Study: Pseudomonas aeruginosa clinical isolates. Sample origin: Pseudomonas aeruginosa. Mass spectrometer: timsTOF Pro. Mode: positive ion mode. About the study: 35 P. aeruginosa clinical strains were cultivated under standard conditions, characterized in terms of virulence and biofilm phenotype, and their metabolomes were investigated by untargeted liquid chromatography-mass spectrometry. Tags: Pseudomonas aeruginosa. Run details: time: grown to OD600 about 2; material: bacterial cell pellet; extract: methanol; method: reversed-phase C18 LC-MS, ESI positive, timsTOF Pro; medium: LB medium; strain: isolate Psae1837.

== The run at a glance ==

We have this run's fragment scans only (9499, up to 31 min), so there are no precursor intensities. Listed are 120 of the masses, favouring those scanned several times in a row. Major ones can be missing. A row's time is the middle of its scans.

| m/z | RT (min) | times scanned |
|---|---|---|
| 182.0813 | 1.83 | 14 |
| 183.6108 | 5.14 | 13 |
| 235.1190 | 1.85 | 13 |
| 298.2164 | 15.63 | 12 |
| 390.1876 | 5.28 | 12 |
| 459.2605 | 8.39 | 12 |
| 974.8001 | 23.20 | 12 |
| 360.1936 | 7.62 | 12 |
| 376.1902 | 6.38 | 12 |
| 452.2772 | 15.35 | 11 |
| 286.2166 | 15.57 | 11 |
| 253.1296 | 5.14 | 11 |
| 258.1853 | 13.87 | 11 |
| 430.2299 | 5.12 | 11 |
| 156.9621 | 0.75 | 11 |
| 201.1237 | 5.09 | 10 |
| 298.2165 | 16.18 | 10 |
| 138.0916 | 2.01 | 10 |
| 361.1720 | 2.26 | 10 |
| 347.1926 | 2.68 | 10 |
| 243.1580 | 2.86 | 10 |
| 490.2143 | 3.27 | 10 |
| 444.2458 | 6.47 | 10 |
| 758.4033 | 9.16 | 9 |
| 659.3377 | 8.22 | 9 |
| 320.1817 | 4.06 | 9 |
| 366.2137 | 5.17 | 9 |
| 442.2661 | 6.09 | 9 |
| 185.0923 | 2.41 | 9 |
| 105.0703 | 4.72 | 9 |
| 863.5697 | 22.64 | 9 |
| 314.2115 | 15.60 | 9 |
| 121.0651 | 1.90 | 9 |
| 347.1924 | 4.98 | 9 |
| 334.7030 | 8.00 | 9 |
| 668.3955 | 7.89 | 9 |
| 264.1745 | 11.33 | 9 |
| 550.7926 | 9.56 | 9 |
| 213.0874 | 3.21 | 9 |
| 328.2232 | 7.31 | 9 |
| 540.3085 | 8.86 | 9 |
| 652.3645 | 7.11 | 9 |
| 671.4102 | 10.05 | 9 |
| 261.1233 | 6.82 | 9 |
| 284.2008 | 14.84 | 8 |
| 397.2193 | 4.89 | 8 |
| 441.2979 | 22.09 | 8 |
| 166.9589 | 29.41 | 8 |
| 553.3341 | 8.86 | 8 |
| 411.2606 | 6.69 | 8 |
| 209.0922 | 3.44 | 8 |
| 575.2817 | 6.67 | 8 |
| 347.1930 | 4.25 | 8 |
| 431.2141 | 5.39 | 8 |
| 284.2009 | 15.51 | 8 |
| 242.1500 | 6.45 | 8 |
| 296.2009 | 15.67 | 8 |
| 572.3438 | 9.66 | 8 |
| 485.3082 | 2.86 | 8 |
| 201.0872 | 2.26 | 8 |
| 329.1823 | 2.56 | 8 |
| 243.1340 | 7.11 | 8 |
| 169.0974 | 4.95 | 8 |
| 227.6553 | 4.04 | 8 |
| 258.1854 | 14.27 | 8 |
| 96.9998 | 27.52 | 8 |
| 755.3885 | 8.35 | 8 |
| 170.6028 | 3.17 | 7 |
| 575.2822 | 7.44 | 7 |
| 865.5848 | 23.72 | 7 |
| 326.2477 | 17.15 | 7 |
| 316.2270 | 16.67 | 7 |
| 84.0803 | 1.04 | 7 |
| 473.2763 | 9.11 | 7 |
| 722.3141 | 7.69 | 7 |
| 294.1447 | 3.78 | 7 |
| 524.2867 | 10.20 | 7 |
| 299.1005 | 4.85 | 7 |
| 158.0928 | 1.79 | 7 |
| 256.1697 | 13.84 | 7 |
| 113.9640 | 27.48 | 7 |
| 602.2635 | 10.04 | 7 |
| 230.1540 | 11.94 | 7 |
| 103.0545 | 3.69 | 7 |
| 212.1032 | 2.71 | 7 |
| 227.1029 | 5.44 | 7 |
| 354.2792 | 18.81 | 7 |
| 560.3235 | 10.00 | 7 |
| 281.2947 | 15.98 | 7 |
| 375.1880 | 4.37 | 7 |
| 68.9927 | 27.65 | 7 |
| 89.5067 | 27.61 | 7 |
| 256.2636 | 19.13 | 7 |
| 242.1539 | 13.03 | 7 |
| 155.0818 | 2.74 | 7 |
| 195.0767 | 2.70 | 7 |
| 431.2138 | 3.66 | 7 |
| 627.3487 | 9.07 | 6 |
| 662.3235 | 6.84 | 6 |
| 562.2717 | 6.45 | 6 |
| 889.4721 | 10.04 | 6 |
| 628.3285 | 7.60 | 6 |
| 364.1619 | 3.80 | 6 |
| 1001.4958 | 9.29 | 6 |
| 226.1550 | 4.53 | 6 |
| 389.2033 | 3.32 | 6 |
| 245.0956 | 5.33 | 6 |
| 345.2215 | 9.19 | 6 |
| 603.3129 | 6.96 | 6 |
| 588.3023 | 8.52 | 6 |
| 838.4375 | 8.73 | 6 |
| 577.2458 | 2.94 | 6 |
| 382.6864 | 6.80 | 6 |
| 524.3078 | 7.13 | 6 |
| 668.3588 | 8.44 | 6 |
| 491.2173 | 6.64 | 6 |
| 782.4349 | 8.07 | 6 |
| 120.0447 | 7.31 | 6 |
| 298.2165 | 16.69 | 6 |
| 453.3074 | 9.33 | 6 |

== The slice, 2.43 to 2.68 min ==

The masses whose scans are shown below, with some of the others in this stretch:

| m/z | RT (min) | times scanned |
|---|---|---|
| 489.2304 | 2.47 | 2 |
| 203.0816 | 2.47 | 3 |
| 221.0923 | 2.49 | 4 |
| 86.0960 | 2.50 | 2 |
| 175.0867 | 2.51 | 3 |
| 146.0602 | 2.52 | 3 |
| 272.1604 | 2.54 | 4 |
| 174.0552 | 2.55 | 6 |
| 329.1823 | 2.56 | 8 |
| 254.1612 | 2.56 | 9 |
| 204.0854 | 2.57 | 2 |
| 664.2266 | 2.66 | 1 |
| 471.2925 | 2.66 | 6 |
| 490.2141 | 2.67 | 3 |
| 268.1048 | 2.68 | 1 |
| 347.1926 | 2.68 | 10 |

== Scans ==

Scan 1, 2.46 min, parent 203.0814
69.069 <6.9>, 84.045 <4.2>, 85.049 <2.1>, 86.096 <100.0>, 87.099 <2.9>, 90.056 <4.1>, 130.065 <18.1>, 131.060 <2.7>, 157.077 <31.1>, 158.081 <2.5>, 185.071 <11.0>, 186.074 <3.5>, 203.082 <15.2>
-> Likely formula C11H10N2O2 ([M+H]+, ion C11H11N2O2+). Some main peaks are unassigned, so the spectrum may be mixed.

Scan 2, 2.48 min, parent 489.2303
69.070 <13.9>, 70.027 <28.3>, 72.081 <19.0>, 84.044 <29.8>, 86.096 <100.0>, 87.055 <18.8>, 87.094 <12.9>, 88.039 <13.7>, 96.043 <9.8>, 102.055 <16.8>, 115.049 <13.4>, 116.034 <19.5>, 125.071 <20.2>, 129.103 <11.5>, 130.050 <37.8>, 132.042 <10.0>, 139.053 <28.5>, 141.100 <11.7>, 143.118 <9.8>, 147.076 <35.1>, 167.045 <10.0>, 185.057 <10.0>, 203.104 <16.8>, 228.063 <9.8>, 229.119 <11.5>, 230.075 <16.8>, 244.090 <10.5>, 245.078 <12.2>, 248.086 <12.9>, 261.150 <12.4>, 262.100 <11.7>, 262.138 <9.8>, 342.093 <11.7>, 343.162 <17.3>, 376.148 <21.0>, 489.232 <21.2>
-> Tentative composition C19H33N6O9+.
Peak assignments: 69.070 C5H9+; 72.081 C4H10N+; 84.044 C4H6NO+; 86.096 C5H12N+; 87.055 C3H7N2O+; 88.039 C3H6NO2+; 102.055 C4H8NO2+; 116.034 C4H6NO3+; 125.071 C6H9N2O+; 129.103 C6H13N2O+; 130.050 C5H8NO3+; 143.118 C7H15N2O+; 147.076 C5H11N2O3+; 167.045 C7H7N2O3+; 203.104 C9H11N6+; 248.086 C6H12N6O5+•; 342.093 C13H16N3O8+ (loss of C6H17N3O); 343.162 C14H23N4O6+ (loss of C5H10N2O3); 489.232 C19H33N6O9+ (precursor)

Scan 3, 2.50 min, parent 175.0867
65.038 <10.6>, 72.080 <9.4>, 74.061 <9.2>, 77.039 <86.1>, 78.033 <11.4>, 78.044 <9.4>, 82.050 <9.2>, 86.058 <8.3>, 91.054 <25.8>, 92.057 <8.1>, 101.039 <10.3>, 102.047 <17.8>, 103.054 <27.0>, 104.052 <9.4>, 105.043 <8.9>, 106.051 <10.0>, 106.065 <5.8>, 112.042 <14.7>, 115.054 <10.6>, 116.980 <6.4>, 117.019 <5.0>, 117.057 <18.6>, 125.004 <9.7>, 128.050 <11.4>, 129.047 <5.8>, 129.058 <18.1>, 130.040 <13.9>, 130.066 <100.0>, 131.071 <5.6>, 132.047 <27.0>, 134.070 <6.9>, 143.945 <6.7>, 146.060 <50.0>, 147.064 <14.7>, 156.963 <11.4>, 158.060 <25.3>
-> Composition C10H11N2O+; not identified further.
Peak assignments: 65.038 C5H5+ (loss of C5H6N2O); 77.039 C6H5+ (loss of C4H6N2O); 78.033 C5H4N+ (loss of C5H7NO); 91.054 C7H7+ (loss of C3H4N2O); 101.039 C8H5+ (loss of C2H6N2O); 102.047 C8H6+•; 103.054 C8H7+ (loss of C2H4N2O); 106.065 C7H8N+ (loss of C3H3NO); 115.054 C9H7+ (loss of CH4N2O); 117.057 C8H7N+•; 128.050 C9H6N+ (loss of CH5NO); 129.058 C9H7N+•; 130.066 C9H8N+ (loss of CH3NO); 146.060 C9H8NO+ (loss of CH3N); 158.060 C10H8NO+ (loss of NH3)

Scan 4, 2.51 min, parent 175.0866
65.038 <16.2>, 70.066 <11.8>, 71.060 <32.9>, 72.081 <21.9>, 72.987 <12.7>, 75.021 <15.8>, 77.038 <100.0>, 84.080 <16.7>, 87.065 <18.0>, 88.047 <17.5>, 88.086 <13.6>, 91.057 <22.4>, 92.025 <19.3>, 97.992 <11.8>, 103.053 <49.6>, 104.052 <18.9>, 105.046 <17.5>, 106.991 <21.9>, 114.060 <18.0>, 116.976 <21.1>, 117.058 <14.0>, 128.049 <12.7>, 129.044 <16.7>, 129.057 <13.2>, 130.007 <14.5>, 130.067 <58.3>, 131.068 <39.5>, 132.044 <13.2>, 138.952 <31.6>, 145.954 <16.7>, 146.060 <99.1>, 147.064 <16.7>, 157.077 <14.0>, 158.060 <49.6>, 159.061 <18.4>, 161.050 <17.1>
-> Composition C10H11N2O+; not identified further. This scan alone may not settle the call.

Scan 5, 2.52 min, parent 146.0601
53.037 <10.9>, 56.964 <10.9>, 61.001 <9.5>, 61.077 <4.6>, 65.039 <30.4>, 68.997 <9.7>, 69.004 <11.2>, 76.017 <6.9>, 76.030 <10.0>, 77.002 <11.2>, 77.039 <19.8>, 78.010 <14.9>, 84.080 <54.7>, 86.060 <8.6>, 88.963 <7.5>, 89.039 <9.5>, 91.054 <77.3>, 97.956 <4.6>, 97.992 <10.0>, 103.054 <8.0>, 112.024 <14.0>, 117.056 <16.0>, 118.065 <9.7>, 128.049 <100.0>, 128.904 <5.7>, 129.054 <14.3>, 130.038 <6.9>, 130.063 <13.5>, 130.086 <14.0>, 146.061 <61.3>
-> Composition C9H8NO+; not identified further. May be an in-source fragment.
Peak assignments: 65.039 C5H5+ (loss of C4H3NO); 77.039 C6H5+ (loss of C3H3NO); 89.039 C7H5+ (loss of C2H3NO); 91.054 C7H7+ (loss of C2HNO); 103.054 C8H7+ (loss of HNCO); 118.065 C8H8N+ (loss of CO); 128.049 C9H6N+ (loss of H2O); 146.061 C9H8NO+ (precursor)

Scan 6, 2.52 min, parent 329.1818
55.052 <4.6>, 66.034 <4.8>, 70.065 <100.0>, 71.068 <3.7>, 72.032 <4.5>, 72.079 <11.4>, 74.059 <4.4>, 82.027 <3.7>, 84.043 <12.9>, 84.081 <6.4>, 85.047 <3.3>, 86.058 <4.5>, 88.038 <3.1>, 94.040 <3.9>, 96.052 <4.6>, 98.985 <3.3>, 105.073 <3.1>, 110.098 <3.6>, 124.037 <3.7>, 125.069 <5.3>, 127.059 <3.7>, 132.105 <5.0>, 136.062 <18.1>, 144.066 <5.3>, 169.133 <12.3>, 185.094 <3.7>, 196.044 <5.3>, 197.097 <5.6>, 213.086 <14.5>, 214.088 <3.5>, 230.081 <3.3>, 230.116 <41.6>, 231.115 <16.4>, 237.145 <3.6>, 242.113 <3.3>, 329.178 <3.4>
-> Likely formula C14H24N4O5 ([M+H]+, ion C14H25N4O5+).
Peak assignments: 66.034 C4H4N+; 70.065 C4H8N+; 84.081 C5H10N+; 144.066 C6H10NO3+ (loss of C8H15N3O2); 169.133 C9H17N2O+ (loss of C5H8N2O4)
Possible structures for C14H24N4O5 [M+H]+ (probability): Val-Pro-Asn, CC(C)C(N)C(=O)N1CCCC1C(=O)NC(CC(N)=O)C(=O)O 59%; something else 41%

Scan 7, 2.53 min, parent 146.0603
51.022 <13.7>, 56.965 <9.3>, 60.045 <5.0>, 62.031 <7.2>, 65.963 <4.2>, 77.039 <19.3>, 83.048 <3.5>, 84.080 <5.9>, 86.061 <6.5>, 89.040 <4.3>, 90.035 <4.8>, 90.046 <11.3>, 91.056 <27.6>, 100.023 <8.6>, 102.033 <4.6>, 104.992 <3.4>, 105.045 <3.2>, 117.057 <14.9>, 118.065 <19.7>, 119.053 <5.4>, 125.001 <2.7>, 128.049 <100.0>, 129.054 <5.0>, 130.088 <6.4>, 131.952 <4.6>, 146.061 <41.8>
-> Composition C9H8NO+; not identified further. May be an in-source fragment.
Peak assignments: 51.022 C4H3+ (loss of C5H5NO); 77.039 C6H5+ (loss of C3H3NO); 90.035 C6H4N+ (loss of C3H4O); 90.046 C7H6+•; 102.033 C7H4N+ (loss of C2H4O); 117.057 C8H7N+•; 118.065 C8H8N+ (loss of CO); 128.049 C9H6N+ (loss of H2O); 146.061 C9H8NO+ (precursor)

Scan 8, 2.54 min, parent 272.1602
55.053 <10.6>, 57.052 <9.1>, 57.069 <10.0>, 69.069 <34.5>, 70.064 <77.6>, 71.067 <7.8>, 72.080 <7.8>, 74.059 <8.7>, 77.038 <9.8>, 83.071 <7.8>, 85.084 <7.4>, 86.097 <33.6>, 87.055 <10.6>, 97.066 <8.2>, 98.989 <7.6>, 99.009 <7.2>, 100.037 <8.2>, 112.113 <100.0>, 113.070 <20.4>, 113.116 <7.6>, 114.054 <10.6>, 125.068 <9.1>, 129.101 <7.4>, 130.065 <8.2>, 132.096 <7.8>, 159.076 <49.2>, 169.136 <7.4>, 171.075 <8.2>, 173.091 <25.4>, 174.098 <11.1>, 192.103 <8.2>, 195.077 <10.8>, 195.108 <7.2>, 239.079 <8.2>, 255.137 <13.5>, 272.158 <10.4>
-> Tentative composition C12H22N3O4+. Class: Carboxylic acids and derivatives.
Peak assignments: 55.053 C4H7+; 57.069 C4H9+; 70.064 C4H8N+; 74.059 C3H8NO+ (loss of C9H14N2O3); 77.038 C6H5+ (loss of C6H17N3O4); 86.097 C5H12N+ (loss of C7H10N2O4); 87.055 C3H7N2O+ (loss of C9H15NO3); 97.066 C6H9O+ (loss of C6H13N3O3); 99.009 C4H3O3+ (loss of C8H19N3O); 112.113 C7H14N+ (loss of C5H8N2O4); 130.065 C9H8N+; 159.076 C6H11N2O3+ (loss of C6H11NO); 173.091 C7H13N2O3+ (loss of C5H9NO); 192.103 C11H14NO2+; 195.077 C9H11N2O3+; 272.158 C12H22N3O4+ (precursor)

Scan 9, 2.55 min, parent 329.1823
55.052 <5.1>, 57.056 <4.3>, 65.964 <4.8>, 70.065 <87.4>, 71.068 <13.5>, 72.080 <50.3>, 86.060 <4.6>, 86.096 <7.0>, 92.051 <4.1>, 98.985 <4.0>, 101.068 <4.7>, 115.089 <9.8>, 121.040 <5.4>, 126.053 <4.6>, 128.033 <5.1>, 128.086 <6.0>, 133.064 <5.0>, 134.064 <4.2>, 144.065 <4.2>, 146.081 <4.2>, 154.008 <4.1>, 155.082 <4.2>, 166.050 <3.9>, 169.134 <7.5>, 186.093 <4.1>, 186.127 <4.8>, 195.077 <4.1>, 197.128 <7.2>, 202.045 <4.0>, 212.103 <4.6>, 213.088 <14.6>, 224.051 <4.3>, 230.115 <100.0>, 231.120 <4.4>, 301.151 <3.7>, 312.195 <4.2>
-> Likely formula C14H24N4O5 ([M+H]+, ion C14H25N4O5+).
Peak assignments: 70.065 C4H8N+; 86.060 C4H8NO+; 86.096 C5H12N+; 92.051 C6H6N+; 121.040 C6H5N2O+; 146.081 C6H12NO3+ (loss of C8H13N3O2); 155.082 C7H11N2O2+ (loss of C7H14N2O3); 169.134 C9H17N2O+ (loss of C5H8N2O4); 186.127 C13H16N+; 195.077 C9H11N2O3+ (loss of C5H14N2O2); 197.128 C10H17N2O2+ (loss of C4H8N2O3); 212.103 C9H14N3O3+ (loss of C5H11NO2); 213.088 C9H13N2O4+ (loss of C5H12N2O)
Possible structures for C14H24N4O5 [M+H]+ (probability): Val-Pro-Asn, CC(C)C(N)C(=O)N1CCCC1C(=O)NC(CC(N)=O)C(=O)O 59%; something else 41%

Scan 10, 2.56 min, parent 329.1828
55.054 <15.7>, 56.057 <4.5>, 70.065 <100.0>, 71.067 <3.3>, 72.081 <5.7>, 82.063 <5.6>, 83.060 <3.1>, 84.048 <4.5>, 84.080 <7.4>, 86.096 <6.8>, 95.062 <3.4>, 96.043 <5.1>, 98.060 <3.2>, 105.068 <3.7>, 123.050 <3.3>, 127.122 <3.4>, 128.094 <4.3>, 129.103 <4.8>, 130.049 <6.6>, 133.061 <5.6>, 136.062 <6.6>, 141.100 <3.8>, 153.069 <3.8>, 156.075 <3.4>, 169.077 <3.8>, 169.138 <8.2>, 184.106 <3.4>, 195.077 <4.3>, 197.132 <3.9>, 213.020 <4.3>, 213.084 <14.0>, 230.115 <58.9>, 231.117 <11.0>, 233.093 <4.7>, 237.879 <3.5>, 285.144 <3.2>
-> Likely formula C14H24N4O5 ([M+H]+, ion C14H25N4O5+).
Peak assignments: 55.054 C4H7+; 70.065 C4H8N+; 72.081 C4H10N+; 86.096 C5H12N+; 129.103 C6H13N2O+; 130.049 C5H8NO3+ (loss of C9H17N3O2); 133.061 C4H9N2O3+ (loss of C10H16N2O2); 195.077 C9H11N2O3+ (loss of C5H14N2O2); 230.115 C9H16N3O4+ (loss of C5H9NO); 233.093 C12H13N2O3+
Possible structures for C14H24N4O5 [M+H]+ (probability): Val-Pro-Asn, CC(C)C(N)C(=O)N1CCCC1C(=O)NC(CC(N)=O)C(=O)O 59%; something else 41%

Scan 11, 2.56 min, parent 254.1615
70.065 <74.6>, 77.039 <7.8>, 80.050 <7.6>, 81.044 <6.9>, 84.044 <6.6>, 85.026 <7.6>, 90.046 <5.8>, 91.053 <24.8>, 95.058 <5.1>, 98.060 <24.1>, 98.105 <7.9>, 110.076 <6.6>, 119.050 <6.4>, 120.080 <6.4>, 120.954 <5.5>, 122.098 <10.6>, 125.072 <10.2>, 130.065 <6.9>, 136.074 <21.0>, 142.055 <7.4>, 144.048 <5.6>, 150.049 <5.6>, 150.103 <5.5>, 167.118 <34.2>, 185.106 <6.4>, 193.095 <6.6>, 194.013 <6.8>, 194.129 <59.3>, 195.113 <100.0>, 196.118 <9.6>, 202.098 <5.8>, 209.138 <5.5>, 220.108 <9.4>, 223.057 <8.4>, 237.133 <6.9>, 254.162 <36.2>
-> Likely formula C11H19N5O2 ([M+H]+, ion C11H20N5O2+). Class: Carboxylic acids and derivatives.
Peak assignments: 70.065 C4H8N+ (loss of C7H12N4O2); 77.039 C6H5+ (loss of C5H15N5O2); 80.050 C5H6N+ (loss of C6H14N4O2); 81.044 C4H5N2+ (loss of C7H15N3O2); 84.044 C4H6NO+ (loss of C7H14N4O); 98.060 C5H8NO+ (loss of C6H12N4O); 119.050 C8H7O+ (loss of C3H13N5O); 120.080 C8H10N+ (loss of C3H10N4O2); 125.072 C6H9N2O+ (loss of C5H11N3O); 130.065 C9H8N+; 136.074 C6H8N4+•; 150.103 C8H12N3+ (loss of C3H8N2O2); 167.118 C9H15N2O+ (loss of C2H5N3O); 194.129 C10H16N3O+ (loss of CH4N2O); 195.113 C10H15N2O2+ (loss of CH5N3); 254.162 C11H20N5O2+ (precursor)
Possible structures for C11H19N5O2 [M+H]+ (probability): Verpacamide A, NC(N)=NCCCC1NC(=O)C2CCCN2C1=O 62%; something else 38%

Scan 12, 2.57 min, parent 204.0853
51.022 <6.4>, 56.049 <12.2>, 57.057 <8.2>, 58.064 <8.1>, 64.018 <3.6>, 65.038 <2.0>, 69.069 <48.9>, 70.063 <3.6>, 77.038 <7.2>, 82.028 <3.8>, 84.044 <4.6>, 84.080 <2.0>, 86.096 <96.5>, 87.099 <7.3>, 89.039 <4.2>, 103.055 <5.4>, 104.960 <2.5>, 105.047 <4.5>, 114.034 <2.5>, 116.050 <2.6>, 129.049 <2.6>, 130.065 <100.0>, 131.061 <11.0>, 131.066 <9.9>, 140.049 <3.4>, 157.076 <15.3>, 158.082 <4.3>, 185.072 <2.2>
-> Tentative composition C11H11N2O2+. What was isolated is the M+1 isotope of that ion.

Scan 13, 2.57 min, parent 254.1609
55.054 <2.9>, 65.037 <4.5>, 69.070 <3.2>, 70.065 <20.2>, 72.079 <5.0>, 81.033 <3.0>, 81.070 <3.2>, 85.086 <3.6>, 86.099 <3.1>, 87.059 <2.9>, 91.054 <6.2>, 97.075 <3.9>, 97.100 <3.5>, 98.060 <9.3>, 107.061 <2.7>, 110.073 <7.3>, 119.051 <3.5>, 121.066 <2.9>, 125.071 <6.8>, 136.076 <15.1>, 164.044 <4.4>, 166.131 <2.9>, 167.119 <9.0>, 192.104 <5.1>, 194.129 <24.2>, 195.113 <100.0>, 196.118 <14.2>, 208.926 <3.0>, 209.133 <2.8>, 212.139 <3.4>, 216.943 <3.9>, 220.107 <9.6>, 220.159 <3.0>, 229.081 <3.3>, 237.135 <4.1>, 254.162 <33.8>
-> [M+H]+ of C11H19N5O2; a weak lead is Verpacamide A, NC(N)=NCCCC1NC(=O)C2CCCN2C1=O or something close to it. Class: Carboxylic acids and derivatives.
Peak assignments: 70.065 C4H8N+ (loss of C7H12N4O2); 91.054 C7H7+ (loss of C4H13N5O2); 98.060 C5H8NO+ (loss of C6H12N4O); 125.071 C6H9N2O+ (loss of C5H11N3O); 136.076 C8H10NO+ (loss of C3H10N4O); 194.129 C10H16N3O+ (loss of CH4N2O); 195.113 C10H15N2O2+ (loss of CH5N3); 237.135 C11H17N4O2+ (loss of NH3); 254.162 C11H20N5O2+ (precursor)

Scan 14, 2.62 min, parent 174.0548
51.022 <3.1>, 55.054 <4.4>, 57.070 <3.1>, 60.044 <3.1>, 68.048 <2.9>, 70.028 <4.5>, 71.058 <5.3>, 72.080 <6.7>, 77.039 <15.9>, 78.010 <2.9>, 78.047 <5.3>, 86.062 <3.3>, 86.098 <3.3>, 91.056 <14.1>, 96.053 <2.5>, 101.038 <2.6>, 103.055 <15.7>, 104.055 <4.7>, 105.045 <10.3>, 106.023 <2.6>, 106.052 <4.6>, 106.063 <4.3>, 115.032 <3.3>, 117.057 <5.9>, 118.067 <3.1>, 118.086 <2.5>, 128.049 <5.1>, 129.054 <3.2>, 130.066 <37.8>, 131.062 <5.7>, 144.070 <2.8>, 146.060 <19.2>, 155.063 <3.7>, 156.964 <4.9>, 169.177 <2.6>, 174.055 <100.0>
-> Likely formula C10H7NO2 ([M+H]+, ion C10H8NO2+). Class: Quinolines and derivatives.
Peak assignments: 70.028 C3H4NO+ (loss of C7H4O); 77.039 C6H5+ (loss of C4H3NO2); 78.047 C6H6+•; 101.038 C8H5+ (loss of C2H3NO2); 103.055 C8H7+ (loss of C2HNO2); 117.057 C8H7N+•; 128.049 C9H6N+ (loss of CH2O2); 130.066 C9H8N+ (loss of CO2); 146.060 C9H8NO+ (loss of CO); 174.055 C10H8NO2+ (precursor)

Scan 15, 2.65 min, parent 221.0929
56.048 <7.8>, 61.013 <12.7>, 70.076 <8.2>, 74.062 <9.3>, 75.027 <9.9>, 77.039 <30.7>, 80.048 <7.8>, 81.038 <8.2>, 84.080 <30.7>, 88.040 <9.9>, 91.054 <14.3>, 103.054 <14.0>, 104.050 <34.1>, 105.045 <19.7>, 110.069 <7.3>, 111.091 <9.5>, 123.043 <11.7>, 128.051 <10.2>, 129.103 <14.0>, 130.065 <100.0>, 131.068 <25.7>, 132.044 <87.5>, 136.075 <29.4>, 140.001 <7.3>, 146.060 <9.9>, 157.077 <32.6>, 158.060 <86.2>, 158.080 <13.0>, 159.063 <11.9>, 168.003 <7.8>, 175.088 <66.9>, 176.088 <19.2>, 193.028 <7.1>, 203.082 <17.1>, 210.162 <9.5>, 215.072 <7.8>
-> Likely formula C11H12N2O3 ([M+H]+, ion C11H13N2O3+). Class: Indoles and derivatives.
Peak assignments: 77.039 C6H5+ (loss of C5H8N2O3); 84.080 C5H10N+ (loss of C6H3NO3); 88.040 C3H6NO2+ (loss of C8H7NO); 91.054 C7H7+ (loss of C4H6N2O3); 103.054 C8H7+ (loss of C3H6N2O3); 104.050 C7H6N+ (loss of C4H7NO3); 105.045 C6H5N2+ (loss of C5H8O3); 130.065 C9H8N+ (loss of C2H5NO3); 132.044 C8H6NO+ (loss of C3H7NO2); 136.075 C8H10NO+ (loss of C3H3NO2); 146.060 C9H8NO+ (loss of C2H5NO2); 157.077 C10H9N2+ (loss of CH2O2 + H2O); 158.060 C10H8NO+ (loss of CH5NO2); 203.082 C11H11N2O2+ (loss of H2O)
Possible structures for C11H12N2O3 [M+H]+ (probability): Oxindolylalanine, NC(CC1C(=O)Nc2ccccc21)C(=O)O 25%; 2-amino-3-(3-hydroxyindol-3-yl)propanoic acid, NC(CC1(O)C=Nc2ccccc21)C(=O)O 5%; 2-(3-amino-2-oxo-3,4-dihydro-1H-quinolin-4-yl)acetic acid, NC1C(=O)Nc2ccccc2C1CC(=O)O 4%; NC1CC2(O)C(O)c3ccccc3N2C1=O (in silico) 3%; something else 63%

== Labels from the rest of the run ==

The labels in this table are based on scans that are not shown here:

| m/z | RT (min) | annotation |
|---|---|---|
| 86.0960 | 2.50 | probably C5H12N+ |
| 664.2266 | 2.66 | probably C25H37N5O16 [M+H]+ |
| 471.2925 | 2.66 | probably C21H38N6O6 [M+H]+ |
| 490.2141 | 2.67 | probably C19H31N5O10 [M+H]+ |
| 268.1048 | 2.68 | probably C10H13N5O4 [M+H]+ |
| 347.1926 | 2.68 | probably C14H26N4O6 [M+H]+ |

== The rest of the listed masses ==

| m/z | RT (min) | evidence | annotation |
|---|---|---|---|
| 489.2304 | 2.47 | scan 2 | tentatively C19H33N6O9+ |
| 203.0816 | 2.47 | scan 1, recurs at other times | probably C11H10N2O2 [M+H]+ (the spectrum may be mixed) (perhaps background, or a peak's tail) |
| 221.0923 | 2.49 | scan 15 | probably C11H12N2O3 [M+H]+ |
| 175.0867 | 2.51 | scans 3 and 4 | C10H11N2O+ |
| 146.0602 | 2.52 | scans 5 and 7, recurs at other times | C9H8NO+ (perhaps background, or a peak's tail) |
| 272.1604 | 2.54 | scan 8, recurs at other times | tentatively C12H22N3O4+ (perhaps background, or a peak's tail) |
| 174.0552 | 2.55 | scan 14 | probably C10H7NO2 [M+H]+ |
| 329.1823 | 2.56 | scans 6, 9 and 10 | probably C14H24N4O5 [M+H]+ |
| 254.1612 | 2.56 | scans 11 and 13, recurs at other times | tentatively Verpacamide A or an isomer, C11H19N5O2 [M+H]+ (perhaps background, or a peak's tail) |
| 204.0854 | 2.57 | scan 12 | perhaps an isotope peak of C11H11N2O2+ |